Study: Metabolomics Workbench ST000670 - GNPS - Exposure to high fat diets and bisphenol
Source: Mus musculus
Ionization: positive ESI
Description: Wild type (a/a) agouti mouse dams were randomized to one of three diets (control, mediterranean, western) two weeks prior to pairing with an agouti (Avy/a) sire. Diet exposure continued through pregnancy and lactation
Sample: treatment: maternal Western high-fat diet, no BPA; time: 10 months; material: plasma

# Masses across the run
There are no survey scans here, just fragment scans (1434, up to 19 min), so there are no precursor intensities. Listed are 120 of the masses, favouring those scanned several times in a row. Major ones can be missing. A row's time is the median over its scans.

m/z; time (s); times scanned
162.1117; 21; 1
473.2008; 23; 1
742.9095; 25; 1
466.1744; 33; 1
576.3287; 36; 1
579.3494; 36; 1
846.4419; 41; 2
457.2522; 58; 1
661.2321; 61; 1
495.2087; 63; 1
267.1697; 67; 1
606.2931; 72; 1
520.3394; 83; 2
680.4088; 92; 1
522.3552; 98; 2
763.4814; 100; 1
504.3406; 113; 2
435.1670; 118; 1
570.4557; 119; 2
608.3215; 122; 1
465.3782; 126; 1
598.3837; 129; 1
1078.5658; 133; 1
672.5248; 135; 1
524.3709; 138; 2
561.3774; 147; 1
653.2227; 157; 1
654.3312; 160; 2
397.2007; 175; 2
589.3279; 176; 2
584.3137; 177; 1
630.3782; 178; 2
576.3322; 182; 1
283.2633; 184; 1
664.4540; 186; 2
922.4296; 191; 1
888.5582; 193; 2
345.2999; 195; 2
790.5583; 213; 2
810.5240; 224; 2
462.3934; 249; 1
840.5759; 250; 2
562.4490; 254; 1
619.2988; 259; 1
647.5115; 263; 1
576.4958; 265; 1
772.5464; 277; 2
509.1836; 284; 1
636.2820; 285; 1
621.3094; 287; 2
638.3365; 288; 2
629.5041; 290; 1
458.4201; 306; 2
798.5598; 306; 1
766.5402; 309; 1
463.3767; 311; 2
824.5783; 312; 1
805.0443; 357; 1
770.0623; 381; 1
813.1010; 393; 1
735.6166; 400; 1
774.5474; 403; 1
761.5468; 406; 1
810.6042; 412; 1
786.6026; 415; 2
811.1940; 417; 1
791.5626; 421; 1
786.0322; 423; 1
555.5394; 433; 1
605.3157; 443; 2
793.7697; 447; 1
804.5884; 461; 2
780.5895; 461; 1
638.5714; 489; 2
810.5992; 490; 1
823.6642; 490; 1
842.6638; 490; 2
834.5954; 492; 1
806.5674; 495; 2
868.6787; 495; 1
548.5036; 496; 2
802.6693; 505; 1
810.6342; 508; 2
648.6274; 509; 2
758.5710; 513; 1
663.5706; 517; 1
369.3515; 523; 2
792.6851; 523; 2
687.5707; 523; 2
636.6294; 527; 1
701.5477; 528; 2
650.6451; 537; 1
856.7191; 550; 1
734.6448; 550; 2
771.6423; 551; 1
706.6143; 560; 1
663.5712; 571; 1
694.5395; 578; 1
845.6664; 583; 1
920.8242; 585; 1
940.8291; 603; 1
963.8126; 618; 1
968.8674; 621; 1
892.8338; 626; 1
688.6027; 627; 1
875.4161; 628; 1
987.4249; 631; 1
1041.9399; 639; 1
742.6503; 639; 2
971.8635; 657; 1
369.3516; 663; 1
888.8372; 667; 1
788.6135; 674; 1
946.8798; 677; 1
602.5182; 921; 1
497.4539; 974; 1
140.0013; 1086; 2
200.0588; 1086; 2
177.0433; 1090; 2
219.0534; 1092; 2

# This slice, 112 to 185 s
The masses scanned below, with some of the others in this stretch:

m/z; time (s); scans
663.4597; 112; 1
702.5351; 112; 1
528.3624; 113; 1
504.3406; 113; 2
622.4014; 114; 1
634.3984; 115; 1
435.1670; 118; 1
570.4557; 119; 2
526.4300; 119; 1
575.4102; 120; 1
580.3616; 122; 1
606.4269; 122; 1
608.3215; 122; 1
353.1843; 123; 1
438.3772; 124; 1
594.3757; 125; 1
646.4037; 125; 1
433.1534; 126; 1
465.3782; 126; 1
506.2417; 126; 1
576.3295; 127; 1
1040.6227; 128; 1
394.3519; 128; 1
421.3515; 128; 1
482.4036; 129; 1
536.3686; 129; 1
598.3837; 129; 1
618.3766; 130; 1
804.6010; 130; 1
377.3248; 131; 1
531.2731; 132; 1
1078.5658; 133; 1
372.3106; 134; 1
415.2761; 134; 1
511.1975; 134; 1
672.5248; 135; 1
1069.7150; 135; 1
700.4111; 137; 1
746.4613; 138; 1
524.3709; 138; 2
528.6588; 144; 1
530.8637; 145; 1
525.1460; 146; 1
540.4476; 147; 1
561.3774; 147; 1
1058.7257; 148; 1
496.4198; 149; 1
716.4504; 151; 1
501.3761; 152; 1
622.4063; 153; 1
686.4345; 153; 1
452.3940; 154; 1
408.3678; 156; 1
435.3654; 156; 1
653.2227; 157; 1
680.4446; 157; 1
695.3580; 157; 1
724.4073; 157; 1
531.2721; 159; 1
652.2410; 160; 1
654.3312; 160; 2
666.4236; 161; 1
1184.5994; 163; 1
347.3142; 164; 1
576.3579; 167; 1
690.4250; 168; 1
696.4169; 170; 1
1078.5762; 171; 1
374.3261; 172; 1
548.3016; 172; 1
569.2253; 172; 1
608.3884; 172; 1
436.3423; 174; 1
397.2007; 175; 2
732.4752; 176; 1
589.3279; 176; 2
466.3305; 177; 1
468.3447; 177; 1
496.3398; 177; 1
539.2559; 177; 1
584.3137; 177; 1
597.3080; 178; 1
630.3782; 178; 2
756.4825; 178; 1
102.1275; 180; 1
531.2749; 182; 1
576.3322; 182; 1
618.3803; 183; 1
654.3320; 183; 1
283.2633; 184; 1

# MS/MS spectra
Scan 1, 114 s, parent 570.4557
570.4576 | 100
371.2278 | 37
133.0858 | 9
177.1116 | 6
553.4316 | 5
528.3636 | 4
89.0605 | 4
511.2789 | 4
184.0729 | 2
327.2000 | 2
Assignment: C29H64NO9+; most likely C29H60O9 as [M+NH4]+. No structure assigned. Confidence 0.95.
Annotated peaks:
89.0605 = C4H9O2+
133.0858 = C6H13O3+
177.1116 = C8H17O4+
327.2000 = C14H31O8+
371.2278 = C16H35O9+
553.4316 = C29H61O9+ (loss of NH3)
570.4576 = precursor
Candidates for C29H60O9 [M+NH4]+, with the chance of each:
CCCCCCCCCCCC(C)OCCOCCOCCOCCOCCOCCOCCOCCO: 0.23
CCCCCCCCCCCCCOCCOCCOCCOCCOCCOCCOCCOCCO: 0.06
CCCCCCC(CCCCCC)OCCOCCOCCOCCOCCOCCOCCOCCO (in silico): 0.03
other: 0.68

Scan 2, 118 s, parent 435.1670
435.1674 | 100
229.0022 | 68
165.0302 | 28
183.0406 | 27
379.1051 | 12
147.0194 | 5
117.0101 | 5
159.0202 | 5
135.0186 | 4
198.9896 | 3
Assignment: Tentative composition C24H29NaO4P+. Possibly formed in the source. Confidence 0.77.
Annotated peaks:
135.0186 = C2H9NaO3P+
147.0194 = C3H9NaO3P+
229.0022 = C10H7NaO3P+
435.1674 = precursor

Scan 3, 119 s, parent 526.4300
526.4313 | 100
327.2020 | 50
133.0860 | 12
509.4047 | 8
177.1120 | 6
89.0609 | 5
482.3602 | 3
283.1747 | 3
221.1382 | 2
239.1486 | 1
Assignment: C27H60NO8+; most likely C27H56O8 as [M+NH4]+. No structure assigned. Confidence 0.91. Likely class: Organooxygen compounds.
Annotated peaks:
283.1747 = C12H27O7+
327.2020 = C14H31O8+
509.4047 = C27H57O8+ (loss of NH3)
526.4313 = precursor

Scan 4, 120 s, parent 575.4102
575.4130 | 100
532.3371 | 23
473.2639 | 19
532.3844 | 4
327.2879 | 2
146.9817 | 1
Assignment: Elutes with scan 1, and the two masses fit one molecule, C29H60O9, as [M+NH4]+ there and [M+Na]+ here. The ion is then C29H60NaO9+.

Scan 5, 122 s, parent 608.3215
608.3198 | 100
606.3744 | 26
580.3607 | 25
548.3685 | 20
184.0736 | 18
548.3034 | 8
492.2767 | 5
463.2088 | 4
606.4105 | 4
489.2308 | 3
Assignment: Mass differences fit C2H4O2 to 548.3034. No confident formula. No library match.

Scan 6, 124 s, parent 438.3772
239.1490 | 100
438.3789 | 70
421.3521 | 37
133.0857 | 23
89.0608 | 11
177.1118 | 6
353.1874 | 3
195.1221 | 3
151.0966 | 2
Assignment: C23H52NO6+; most likely C23H48O6 as [M+NH4]+. No structure assigned. Confidence 0.98. Likely class: Organooxygen compounds.
Annotated peaks:
239.1490 = C10H23O6+
421.3521 = C23H49O6+ (loss of NH3)
438.3789 = precursor
Candidates for C23H48O6 [M+NH4]+, with the chance of each:
2-[2-[2-[2-(2-tridecoxyethoxy)ethoxy]ethoxy]ethoxy]ethanol, CCCCCCCCCCCCCOCCOCCOCCOCCOCCO: 0.20
CCCCCCCCCCCC(C)OCCOCCOCCOCCOCCO (in silico): 0.08
CC(C)CC(C)CCCC(C)CCOCCOCCOCCOCCOCCO: 0.03
other: 0.69

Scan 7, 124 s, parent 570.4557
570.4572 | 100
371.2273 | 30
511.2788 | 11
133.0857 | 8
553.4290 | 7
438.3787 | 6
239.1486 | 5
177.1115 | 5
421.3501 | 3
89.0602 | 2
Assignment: C29H64NO9+; most likely C29H60O9 as [M+NH4]+. No structure assigned. Confidence 0.93.
Annotated peaks:
89.0602 = C4H9O2+
133.0857 = C6H13O3+
177.1115 = C8H17O4+
239.1486 = C10H23O6+
371.2273 = C16H35O9+
553.4290 = C29H61O9+ (loss of NH3)
570.4572 = precursor
Candidates for C29H60O9 [M+NH4]+, with the chance of each:
CCCCCCCCCCCC(C)OCCOCCOCCOCCOCCOCCOCCOCCO: 0.23
CCCCCCCCCCCCCOCCOCCOCCOCCOCCOCCOCCOCCO: 0.06
CCCCCCC(CCCCCC)OCCOCCOCCOCCOCCOCCOCCOCCO (in silico): 0.03
other: 0.68

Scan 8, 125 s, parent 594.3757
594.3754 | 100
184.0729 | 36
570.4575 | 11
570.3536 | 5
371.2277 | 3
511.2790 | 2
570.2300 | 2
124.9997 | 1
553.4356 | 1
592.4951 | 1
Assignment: C29H57NO9P+; most likely C29H56NO9P as [M+H]+. No structure assigned. Confidence 0.73. Likely class: Glycerophospholipids.

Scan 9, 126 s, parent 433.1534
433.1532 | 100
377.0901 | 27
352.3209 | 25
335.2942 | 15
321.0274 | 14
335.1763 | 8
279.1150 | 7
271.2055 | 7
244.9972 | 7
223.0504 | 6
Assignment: Mass differences fit C4H8 to 377.0901, H3PO4 to 335.1763. No confident formula. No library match.

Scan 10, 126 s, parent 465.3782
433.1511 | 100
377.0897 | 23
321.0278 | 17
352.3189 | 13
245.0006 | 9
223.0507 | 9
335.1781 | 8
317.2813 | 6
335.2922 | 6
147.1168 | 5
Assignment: The ion is C25H53O7+. This ion alone may not settle the call. Some main peaks are unassigned, so the spectrum may be mixed.

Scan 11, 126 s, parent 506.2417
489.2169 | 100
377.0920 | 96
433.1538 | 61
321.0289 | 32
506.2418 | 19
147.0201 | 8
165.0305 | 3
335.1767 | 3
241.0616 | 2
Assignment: C23H42NO7P2+; most likely C23H38O7P2 as [M+NH4]+. No structure assigned. Confidence 0.81.
Annotated peaks:
147.0201 = C5H8O3P+
321.0289 = C11H15O7P2+
377.0920 = C15H23O7P2+
433.1538 = C19H31O7P2+ (loss of C4H11N)
489.2169 = C23H39O7P2+ (loss of NH3)
506.2418 = precursor
Candidates for C23H38O7P2 [M+NH4]+, with the chance of each:
CC(C)(C)c1cc(C(C)(C)C)c(OP2OCC3(CO2)COP(=O)(O)OC3)c(C(C)(C)C)c1 (in silico): 0.18
other: 0.82

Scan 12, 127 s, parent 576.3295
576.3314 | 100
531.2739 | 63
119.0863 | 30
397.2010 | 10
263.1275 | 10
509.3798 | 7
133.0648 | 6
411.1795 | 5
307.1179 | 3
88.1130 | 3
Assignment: Mass differences fit C2H7N to 531.2739. By mass alone: 119.0863 C9H11+, 88.1130 C5H14N+. Ranked ion formulas (unconfirmed): C28H51NO9P+, score 0.38. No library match.

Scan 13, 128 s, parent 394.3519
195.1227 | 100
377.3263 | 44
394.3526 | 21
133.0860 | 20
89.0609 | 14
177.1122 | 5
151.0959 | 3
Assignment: C21H48NO5+; most likely C21H44O5 as [M+NH4]+. No structure assigned. Confidence 0.95. Likely class: Organooxygen compounds.
Annotated peaks:
195.1227 = C8H19O5+
377.3263 = C21H45O5+ (loss of NH3)
394.3526 = precursor
Candidates for C21H44O5 [M+NH4]+, with the chance of each:
2-[2-[2-(2-tridecoxyethoxy)ethoxy]ethoxy]ethanol, CCCCCCCCCCCCCOCCOCCOCCOCCO: 0.26
2-[2-[2-[2-(11-methyldodecoxy)ethoxy]ethoxy]ethoxy]ethanol, CC(C)CCCCCCCCCCOCCOCCOCCOCCO: 0.03
other: 0.71

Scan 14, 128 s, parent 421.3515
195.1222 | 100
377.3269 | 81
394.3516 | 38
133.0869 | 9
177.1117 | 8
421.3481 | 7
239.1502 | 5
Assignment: Comes out with scan 6, and the two masses fit one molecule, C23H48O6, as [M+NH4]+ there and [M+H]+ here. That would make the ion C23H49O6+.
Annotated peaks:
195.1222 = C8H19O5+
239.1502 = C10H23O6+
377.3269 = C21H45O5+ (loss of C2H4O)
Candidates for C23H48O6 [M+H]+, with the chance of each:
2-[2-[2-[2-(2-tridecoxyethoxy)ethoxy]ethoxy]ethoxy]ethanol, CCCCCCCCCCCCCOCCOCCOCCOCCOCCO: 0.50
CC(C)CCCCCCCCCCOCCOCCOCCOCCOCCO: 0.06
other: 0.44

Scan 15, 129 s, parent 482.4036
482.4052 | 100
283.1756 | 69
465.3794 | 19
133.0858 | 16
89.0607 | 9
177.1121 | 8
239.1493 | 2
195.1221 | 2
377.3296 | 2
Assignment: C25H56NO7+; most likely C25H52O7 as [M+NH4]+. No structure assigned. Confidence 0.94. Likely class: Organooxygen compounds.
Annotated peaks:
283.1756 = C12H27O7+
465.3794 = C25H53O7+ (loss of NH3)
482.4052 = precursor
Candidates for C25H52O7 [M+NH4]+, with the chance of each:
CCCCCCCCCCCCCOCCOCCOCCOCCOCCOCCO: 0.22
CCCCCCCCCCCC(C)OCCOCCOCCOCCOCCOCCO (in silico): 0.10
other: 0.68

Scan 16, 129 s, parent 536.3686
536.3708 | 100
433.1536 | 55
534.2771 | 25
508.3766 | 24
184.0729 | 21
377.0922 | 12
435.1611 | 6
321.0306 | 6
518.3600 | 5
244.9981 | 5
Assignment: lysophosphatidylcholine; LPC 19:1; C27H54NO7P; [M+H]+.
Annotated peaks:
508.3766 = C26H55NO6P+ (loss of CO)
518.3600 = C27H53NO6P+ (loss of H2O)
536.3708 = precursor

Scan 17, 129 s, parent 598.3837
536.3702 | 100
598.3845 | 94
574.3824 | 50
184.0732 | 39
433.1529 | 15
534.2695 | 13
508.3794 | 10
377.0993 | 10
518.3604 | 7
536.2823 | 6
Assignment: Ranked ion formulas (unconfirmed): C30H58NNaO7P+, score 0.11. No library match.

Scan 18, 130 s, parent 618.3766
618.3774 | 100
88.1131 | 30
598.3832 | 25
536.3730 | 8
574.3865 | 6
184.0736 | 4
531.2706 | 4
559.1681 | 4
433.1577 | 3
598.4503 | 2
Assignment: Mass differences fit CO2 to 574.3865. By mass alone: 88.1131 C5H14N+. No confident formula. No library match.

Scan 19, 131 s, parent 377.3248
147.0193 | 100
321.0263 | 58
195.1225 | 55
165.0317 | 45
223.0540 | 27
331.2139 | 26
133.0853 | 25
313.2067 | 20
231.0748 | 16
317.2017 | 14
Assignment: Elutes with scan 13, and together they fit one molecule, C21H44O5, as [M+NH4]+ there and [M+H]+ here. That would make the ion C21H45O5+.

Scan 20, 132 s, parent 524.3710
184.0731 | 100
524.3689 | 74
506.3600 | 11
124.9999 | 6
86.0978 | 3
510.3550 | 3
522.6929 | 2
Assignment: The ion is C26H55NO7P+. Confidence 1.00. Likely class: Glycerophospholipids.
Annotated peaks:
124.9999 = C2H6O4P+
506.3600 = C26H53NO6P+ (loss of H2O)
524.3689 = precursor

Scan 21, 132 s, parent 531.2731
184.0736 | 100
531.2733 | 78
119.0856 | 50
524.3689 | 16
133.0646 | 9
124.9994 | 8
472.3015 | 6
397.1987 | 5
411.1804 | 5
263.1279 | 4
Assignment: By mass alone: 119.0856 C9H11+. Ranked ion formulas (unconfirmed): C26H44O9P+, score 0.12. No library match.

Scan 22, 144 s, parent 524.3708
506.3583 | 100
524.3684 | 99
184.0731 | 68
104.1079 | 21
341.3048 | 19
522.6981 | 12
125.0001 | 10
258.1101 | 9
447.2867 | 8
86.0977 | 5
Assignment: Level 3: LPC 18:0 | C26H54NO7P | [M+H]+.
Annotated peaks:
86.0977 = C5H12N+
104.1079 = C5H14NO+
125.0001 = C2H6O4P+
258.1101 = C8H21NO6P+
341.3048 = C21H41O3+
447.2867 = C23H44O6P+
506.3583 = C26H53NO6P+ (loss of H2O)
524.3684 = precursor

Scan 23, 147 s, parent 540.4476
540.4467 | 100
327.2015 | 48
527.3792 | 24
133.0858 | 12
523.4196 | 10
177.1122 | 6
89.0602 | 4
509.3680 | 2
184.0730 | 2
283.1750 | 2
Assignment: C28H62NO8+; most likely C28H58O8 as [M+NH4]+. No structure assigned. Confidence 0.92.
Annotated peaks:
327.2015 = C14H31O8+
523.4196 = C28H59O8+ (loss of NH3)
540.4467 = precursor
Candidates for C28H58O8 [M+NH4]+, with the chance of each:
CCCCCCCCCCCCCCOCCOCCOCCOCCOCCOCCOCCO: 0.21
CCCCCCCCCCCCC(C)OCCOCCOCCOCCOCCOCCOCCO (in silico): 0.05
other: 0.74

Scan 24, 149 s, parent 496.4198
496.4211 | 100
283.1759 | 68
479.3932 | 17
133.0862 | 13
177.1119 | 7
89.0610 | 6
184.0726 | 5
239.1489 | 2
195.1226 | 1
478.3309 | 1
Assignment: C26H58NO7+; most likely C26H54O7 as [M+NH4]+. No structure assigned. Confidence 0.99. Likely class: Organooxygen compounds.
Annotated peaks:
283.1759 = C12H27O7+
479.3932 = C26H55O7+ (loss of NH3)
496.4211 = precursor

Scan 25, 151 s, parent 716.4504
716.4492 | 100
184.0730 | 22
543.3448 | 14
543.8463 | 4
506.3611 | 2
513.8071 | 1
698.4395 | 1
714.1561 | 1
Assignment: Probably PS 31:3, C37H66NO10P, as [M+H]+. Confidence 0.79.
Annotated peaks:
506.3611 = C26H53NO6P+
543.3448 = C29H52O7P+
716.4492 = precursor

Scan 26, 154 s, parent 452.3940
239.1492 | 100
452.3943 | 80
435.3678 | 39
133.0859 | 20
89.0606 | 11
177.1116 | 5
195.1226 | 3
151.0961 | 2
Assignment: C24H54NO6+; most likely C24H50O6 as [M+NH4]+. No structure assigned. Confidence 0.98. Likely class: Organooxygen compounds.
Annotated peaks:
239.1492 = C10H23O6+
435.3678 = C24H51O6+ (loss of NH3)
452.3943 = precursor
Candidates for C24H50O6 [M+NH4]+, with the chance of each:
CCCCCCCCCCCCCCOCCOCCOCCOCCOCCO: 0.43
CCCCCCCCCCCCC(C)OCCOCCOCCOCCOCCO (in silico): 0.05
other: 0.52

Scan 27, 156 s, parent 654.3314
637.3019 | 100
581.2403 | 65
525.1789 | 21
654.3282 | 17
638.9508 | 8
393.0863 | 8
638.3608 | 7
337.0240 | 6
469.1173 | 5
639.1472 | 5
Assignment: Tentative composition C33H54NO8P2+. The call may need more than this one scan.

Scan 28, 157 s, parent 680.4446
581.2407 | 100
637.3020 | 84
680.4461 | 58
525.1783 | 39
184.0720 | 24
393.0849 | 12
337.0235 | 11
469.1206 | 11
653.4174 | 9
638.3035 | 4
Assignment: Tentative composition C34H67NO10P+. Some main peaks are unassigned, so the spectrum may be mixed.

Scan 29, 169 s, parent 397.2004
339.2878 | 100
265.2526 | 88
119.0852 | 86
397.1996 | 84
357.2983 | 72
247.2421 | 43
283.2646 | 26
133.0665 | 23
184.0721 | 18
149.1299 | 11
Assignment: The ion is C24H29O5+. A better scan would help confirm this. Some main peaks are unassigned, so the spectrum may be mixed.

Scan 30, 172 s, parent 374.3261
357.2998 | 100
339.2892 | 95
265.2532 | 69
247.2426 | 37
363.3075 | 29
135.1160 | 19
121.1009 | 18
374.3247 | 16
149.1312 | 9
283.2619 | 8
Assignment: The ion is C21H44NO4+. Confidence 1.00. Likely class: Glycerolipids.
Annotated peaks:
121.1009 = C9H13+
247.2426 = C18H31+
265.2532 = C18H33O+
339.2892 = C21H39O3+ (loss of H2O + NH3)
357.2998 = C21H41O4+ (loss of NH3)
374.3247 = precursor

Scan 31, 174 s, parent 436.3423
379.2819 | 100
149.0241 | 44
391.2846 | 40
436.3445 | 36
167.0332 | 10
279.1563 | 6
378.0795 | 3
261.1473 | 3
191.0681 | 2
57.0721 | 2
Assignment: The ion is C26H46NO4+. A better scan would help confirm this.

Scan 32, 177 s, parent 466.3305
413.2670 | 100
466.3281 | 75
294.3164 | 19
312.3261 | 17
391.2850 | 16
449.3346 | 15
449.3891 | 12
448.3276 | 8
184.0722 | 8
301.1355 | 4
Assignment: Tentative composition C23H49NO6P+. A better scan would help confirm this.

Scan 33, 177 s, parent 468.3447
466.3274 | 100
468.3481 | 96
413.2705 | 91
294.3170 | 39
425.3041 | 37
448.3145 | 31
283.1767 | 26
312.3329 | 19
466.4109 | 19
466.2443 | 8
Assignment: The ion is C23H51NO6P+. A better scan would help confirm this.

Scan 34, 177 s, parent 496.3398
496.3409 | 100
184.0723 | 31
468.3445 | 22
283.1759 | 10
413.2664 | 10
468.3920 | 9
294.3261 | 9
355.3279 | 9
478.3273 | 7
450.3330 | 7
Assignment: The ion is C24H51NO7P+. Confidence 1.00. Likely class: Glycerophospholipids.
Annotated peaks:
413.2664 = C19H42O7P+ (loss of C5H9N)
450.3330 = C23H49NO5P+ (loss of CH2O2)
468.3445 = C23H51NO6P+ (loss of CO)
478.3273 = C24H49NO6P+ (loss of H2O)
496.3409 = precursor

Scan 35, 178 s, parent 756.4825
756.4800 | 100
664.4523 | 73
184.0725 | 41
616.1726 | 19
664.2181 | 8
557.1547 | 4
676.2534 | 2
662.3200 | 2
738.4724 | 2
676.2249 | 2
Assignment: A weak lead: PS 34:4, C40H70NO10P, [M+H]+. Confidence 0.60.
Annotated peaks:
664.4523 = C34H67NO9P+ (loss of C6H4O)
756.4800 = precursor

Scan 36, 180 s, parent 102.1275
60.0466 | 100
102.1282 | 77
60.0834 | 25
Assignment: Tentative composition C6H16N+.

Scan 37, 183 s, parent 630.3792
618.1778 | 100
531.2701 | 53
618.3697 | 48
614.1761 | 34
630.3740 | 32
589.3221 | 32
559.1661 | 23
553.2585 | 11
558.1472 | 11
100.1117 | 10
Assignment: By mass alone: 100.1117 C6H14N+. No confident formula. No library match.

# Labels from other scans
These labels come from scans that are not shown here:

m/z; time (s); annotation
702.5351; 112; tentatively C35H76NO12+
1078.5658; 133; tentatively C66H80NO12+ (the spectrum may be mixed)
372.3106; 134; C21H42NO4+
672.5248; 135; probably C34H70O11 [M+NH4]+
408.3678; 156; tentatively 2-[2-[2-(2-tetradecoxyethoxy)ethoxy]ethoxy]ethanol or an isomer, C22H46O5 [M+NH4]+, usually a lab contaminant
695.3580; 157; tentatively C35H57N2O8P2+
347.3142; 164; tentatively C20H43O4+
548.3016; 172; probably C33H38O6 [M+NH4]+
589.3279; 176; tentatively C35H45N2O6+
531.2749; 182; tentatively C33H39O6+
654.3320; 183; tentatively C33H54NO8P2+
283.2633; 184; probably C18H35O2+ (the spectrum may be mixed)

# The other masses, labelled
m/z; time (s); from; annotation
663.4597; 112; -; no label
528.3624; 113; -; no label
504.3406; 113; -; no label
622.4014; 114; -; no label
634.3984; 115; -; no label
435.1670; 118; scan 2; tentatively C24H29NaO4P+
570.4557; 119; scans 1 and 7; probably C29H60O9 [M+NH4]+, in a PEG-type series, so probably a contaminant
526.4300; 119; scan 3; probably C27H56O8 [M+NH4]+, in a PEG-type series, so probably a contaminant
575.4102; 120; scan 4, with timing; probably [M+Na]+ of the molecule that gives 570.4557 (C29H60O9), in a PEG-type series, so probably a contaminant
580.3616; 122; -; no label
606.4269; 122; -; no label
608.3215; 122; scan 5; no label
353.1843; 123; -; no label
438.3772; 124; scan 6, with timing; probably [M+NH4]+ of the molecule that gives 421.3515 (C23H48O6)
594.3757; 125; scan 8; probably C29H56NO9P [M+H]+
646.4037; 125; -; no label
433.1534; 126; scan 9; no label
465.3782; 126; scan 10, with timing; probably [M+H]+ of the molecule that gives 482.4036 (C25H52O7), in a PEG-type series, so probably a contaminant
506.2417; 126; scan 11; probably C23H38O7P2 [M+NH4]+
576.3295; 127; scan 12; no label
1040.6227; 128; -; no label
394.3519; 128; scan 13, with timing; probably [M+NH4]+ of the molecule that gives 377.3248 (C21H44O5)
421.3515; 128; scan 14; probably C23H48O6 [M+H]+
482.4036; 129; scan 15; probably C25H52O7 [M+NH4]+, in a PEG-type series, so probably a contaminant
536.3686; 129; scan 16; LPC 19:1, C27H54NO7P [M+H]+
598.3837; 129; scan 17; no label
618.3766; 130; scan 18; no label
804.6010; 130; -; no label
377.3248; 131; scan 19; probably C21H44O5 [M+H]+
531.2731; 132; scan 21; no label
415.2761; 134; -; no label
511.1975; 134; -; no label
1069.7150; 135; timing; probably [2M+Na]+ of the molecule that gives 524.3709 (LPC 18:0)
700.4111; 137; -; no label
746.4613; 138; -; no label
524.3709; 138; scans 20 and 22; LPC 18:0, C26H54NO7P [M+H]+
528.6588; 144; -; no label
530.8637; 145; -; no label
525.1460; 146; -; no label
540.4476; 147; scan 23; probably C28H58O8 [M+NH4]+, in a PEG-type series, so probably a contaminant
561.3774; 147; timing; probably [M+K]+ of the molecule that gives 540.4476 (C28H58O8), in a PEG-type series, so probably a contaminant
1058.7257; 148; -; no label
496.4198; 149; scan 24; probably C26H54O7 [M+NH4]+, in a PEG-type series, so probably a contaminant
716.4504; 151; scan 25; likely PS 31:3, C37H66NO10P [M+H]+
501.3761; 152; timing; probably [M+Na]+ of the molecule that gives 496.4198 (C26H54O7), in a PEG-type series, so probably a contaminant
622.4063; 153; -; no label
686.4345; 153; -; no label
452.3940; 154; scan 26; probably C24H50O6 [M+NH4]+, in a PEG-type series, so probably a contaminant
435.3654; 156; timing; probably [M+H]+ of the molecule that gives 452.3940 (C24H50O6), in a PEG-type series, so probably a contaminant
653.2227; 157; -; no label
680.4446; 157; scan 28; tentatively C34H67NO10P+ (the spectrum may be mixed)
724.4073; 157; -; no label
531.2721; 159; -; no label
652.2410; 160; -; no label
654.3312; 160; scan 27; tentatively C33H54NO8P2+
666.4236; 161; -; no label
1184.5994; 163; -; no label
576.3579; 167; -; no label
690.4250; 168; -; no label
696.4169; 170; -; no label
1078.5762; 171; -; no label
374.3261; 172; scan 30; C21H44NO4+
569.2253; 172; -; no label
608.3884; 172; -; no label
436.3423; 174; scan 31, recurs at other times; probably C26H46NO4+ (perhaps background, or a peak's tail)
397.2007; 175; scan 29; probably C24H29O5+ (the spectrum may be mixed)
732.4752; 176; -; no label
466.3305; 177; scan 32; tentatively C23H49NO6P+
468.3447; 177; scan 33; probably C23H51NO6P+
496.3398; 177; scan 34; C24H51NO7P+
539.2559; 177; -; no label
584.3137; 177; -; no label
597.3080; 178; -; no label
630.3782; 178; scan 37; no label
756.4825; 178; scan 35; tentatively PS 34:4, C40H70NO10P [M+H]+
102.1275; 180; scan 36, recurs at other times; tentatively C6H16N+ (perhaps background, or a peak's tail)
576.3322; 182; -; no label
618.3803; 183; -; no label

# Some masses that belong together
- At 119 s, 2 masses probably come from one molecule, C29H60O9, in a PEG-type series, so probably a contaminant: 570.4557 [M+NH4]+ and 575.4102 [M+Na]+.
- At 128 s, 2 masses probably come from one molecule, C23H48O6: 421.3515 [M+H]+ and 438.3772 [M+NH4]+.
- At 129 s, 2 masses probably come from one molecule, C25H52O7, in a PEG-type series, so probably a contaminant: 482.4036 [M+NH4]+ and 465.3782 [M+H]+.
- At 131 s, 2 masses probably come from one molecule, C21H44O5: 377.3248 [M+H]+ and 394.3519 [M+NH4]+.
- At 138 s, 2 masses probably come from one molecule, LPC 18:0 (C26H54NO7P): 524.3709 [M+H]+ and 1069.7150 [2M+Na]+.
- At 147 s, 2 masses probably come from one molecule, C28H58O8, in a PEG-type series, so probably a contaminant: 540.4476 [M+NH4]+ and 561.3774 [M+K]+.
- At 149 s, 2 masses probably come from one molecule, C26H54O7, in a PEG-type series, so probably a contaminant: 496.4198 [M+NH4]+ and 501.3761 [M+Na]+.
- At 154 s, 2 masses probably come from one molecule, C24H50O6, in a PEG-type series, so probably a contaminant: 452.3940 [M+NH4]+ and 435.3654 [M+H]+.